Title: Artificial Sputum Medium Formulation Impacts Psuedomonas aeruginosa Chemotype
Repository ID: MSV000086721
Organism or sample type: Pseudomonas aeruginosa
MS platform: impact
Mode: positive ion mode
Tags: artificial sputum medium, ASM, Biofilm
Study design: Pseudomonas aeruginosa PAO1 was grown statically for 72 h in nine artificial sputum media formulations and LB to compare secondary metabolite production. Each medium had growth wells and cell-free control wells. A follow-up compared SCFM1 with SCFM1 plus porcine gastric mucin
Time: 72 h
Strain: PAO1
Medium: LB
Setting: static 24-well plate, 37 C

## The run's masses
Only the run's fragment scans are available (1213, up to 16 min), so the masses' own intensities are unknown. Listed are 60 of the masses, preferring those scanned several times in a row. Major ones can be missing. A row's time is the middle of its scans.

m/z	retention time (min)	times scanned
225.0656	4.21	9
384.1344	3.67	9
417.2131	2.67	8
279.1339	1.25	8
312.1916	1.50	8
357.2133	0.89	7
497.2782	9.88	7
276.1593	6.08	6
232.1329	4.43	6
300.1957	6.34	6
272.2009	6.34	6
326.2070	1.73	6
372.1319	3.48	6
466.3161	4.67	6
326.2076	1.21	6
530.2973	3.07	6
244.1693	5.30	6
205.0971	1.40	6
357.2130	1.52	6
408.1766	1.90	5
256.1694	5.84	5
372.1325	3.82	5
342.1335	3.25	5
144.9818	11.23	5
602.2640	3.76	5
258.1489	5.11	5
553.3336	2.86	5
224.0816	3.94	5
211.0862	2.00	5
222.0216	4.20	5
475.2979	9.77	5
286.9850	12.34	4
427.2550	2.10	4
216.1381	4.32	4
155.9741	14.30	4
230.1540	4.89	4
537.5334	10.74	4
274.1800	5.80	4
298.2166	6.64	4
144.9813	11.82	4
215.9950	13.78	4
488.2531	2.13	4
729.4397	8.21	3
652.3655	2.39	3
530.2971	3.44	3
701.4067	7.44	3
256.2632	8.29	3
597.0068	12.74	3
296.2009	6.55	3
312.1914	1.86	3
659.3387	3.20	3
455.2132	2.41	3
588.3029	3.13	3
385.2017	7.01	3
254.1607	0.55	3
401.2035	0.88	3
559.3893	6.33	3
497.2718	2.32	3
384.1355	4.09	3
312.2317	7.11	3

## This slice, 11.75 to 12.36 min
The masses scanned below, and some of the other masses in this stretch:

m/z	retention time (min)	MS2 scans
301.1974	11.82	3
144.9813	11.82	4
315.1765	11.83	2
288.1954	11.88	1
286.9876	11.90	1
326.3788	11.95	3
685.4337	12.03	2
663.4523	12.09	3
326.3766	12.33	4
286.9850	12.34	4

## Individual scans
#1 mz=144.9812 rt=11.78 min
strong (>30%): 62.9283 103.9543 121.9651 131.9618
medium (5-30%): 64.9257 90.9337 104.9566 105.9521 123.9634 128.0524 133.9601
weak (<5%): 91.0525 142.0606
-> Likely inorganic or metal-containing ion.

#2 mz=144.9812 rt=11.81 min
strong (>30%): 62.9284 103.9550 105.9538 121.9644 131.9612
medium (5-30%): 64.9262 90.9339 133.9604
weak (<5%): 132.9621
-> Likely inorganic or metal-containing ion.

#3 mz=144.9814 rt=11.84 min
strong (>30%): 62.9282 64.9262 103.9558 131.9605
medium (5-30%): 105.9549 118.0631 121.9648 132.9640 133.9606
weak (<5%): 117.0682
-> Likely inorganic or metal-containing ion.

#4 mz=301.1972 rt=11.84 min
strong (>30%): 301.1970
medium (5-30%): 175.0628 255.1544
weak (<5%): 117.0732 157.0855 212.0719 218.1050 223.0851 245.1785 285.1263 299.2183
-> Mass differences fit C2H6O to 255.1544.

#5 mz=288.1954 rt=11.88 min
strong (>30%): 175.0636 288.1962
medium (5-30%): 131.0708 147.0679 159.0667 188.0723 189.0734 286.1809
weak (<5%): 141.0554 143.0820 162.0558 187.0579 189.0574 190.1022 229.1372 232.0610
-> Composition C18H26NO2+; not identified further. A better scan would help confirm this.

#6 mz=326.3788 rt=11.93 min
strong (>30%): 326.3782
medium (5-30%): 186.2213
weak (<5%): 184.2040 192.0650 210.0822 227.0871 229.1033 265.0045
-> [M]+ of C22H48N; probably Didecyl-dimethylammonium, CCCCCCCCCC[N+](C)(C)CCCCCCCCCC or a near isomer. Class: Organonitrogen compounds. A better scan would help confirm this.
Structure candidates for C22H48N [M]+, most likely first:
  0.27 Didecyl-dimethylammonium, CCCCCCCCCC[N+](C)(C)CCCCCCCCCC
  0.73 none of these
Peak assignments:
  186.2213 C12H28N+
  326.3782 C22H48N+ (precursor)

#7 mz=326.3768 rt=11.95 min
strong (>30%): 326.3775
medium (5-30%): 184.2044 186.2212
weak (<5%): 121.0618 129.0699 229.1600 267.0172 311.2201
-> [M]+ of C22H48N; probably Didecyl-dimethylammonium, CCCCCCCCCC[N+](C)(C)CCCCCCCCCC or a near isomer. Class: Organonitrogen compounds. A better scan would help confirm this.
Peak assignments:
  186.2212 C12H28N+
  326.3775 C22H48N+ (precursor)

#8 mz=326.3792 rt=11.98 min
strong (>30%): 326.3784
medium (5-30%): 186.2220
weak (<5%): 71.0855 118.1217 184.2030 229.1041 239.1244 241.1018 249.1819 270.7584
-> [M]+ of C22H48N; a weak lead is Didecyl-dimethylammonium, CCCCCCCCCC[N+](C)(C)CCCCCCCCCC or something close to it. A better scan would help confirm this.
Peak assignments:
  71.0855 C5H11+
  186.2220 C12H28N+
  326.3784 C22H48N+ (precursor)

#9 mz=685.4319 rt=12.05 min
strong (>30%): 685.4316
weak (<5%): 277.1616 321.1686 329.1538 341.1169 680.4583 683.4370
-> Tentative composition C42H63NaO4P+. Another ion of the same compound would help confirm this.

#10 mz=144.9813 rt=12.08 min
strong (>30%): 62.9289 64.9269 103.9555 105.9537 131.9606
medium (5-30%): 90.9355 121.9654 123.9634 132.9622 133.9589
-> Likely inorganic or metal-containing ion.

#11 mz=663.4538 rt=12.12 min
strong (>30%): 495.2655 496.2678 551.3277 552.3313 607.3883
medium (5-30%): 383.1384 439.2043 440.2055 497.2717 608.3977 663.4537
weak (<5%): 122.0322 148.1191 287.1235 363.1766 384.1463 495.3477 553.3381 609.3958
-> [M+H]+ of Tris(2,4-di-tert-butylphenyl)phosphate (C42H63O4P); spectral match. CC(C)(C)c1ccc(OP(=O)(Oc2ccc(C(C)(C)C)cc2C(C)(C)C)Oc2ccc(C(C)(C)C)cc2C(C)(C)C)c(C(C)(C)C)c1. (Organic acids and derivatives > Organic phosphoric acids and derivatives).
Peak assignments:
  383.1384 C22H24O4P+
  495.2655 C30H40O4P+
  551.3277 C34H48O4P+
  607.3883 C38H56O4P+
  608.3977 C38H57O4P+•
  663.4537 C42H64O4P+ (precursor)

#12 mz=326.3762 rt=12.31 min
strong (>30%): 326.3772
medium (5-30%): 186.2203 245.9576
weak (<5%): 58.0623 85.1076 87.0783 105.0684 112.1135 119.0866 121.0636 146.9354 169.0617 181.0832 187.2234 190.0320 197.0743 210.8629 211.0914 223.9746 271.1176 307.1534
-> [M]+ of C22H48N; a weak lead is Didecyl-dimethylammonium, CCCCCCCCCC[N+](C)(C)CCCCCCCCCC or something close to it. Class: Organonitrogen compounds. A better scan would help confirm this.
Peak assignments:
  186.2203 C12H28N+
  326.3772 C22H48N+ (precursor)

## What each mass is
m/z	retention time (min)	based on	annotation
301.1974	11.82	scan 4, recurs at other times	unlabelled (perhaps background, or a peak's tail)
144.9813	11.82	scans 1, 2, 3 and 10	probably an inorganic or metal-containing ion
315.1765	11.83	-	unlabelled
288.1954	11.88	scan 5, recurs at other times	probably C18H26NO2+ (perhaps background, or a peak's tail)
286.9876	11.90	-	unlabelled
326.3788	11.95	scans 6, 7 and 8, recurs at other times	likely Didecyl-dimethylammonium or an isomer, C22H48N [M]+, usually a lab contaminant (perhaps background, or a peak's tail)
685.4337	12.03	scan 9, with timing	probably [M+Na]+ of the molecule that gives 663.4523 (putatively Tris(2,4-di-tert-butylphenyl)phosphate), usually a lab contaminant
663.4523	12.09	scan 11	putatively Tris(2,4-di-tert-butylphenyl)phosphate, C42H63O4P [M+H]+, usually a lab contaminant
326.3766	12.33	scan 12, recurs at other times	tentatively Didecyl-dimethylammonium or an isomer, C22H48N [M]+, usually a lab contaminant (perhaps background, or a peak's tail)
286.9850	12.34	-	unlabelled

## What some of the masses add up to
- At 12.09 min, 2 masses probably come from one molecule, putatively Tris(2,4-di-tert-butylphenyl)phosphate (C42H63O4P), usually a lab contaminant: 663.4523 [M+H]+ and 685.4337 [M+Na]+.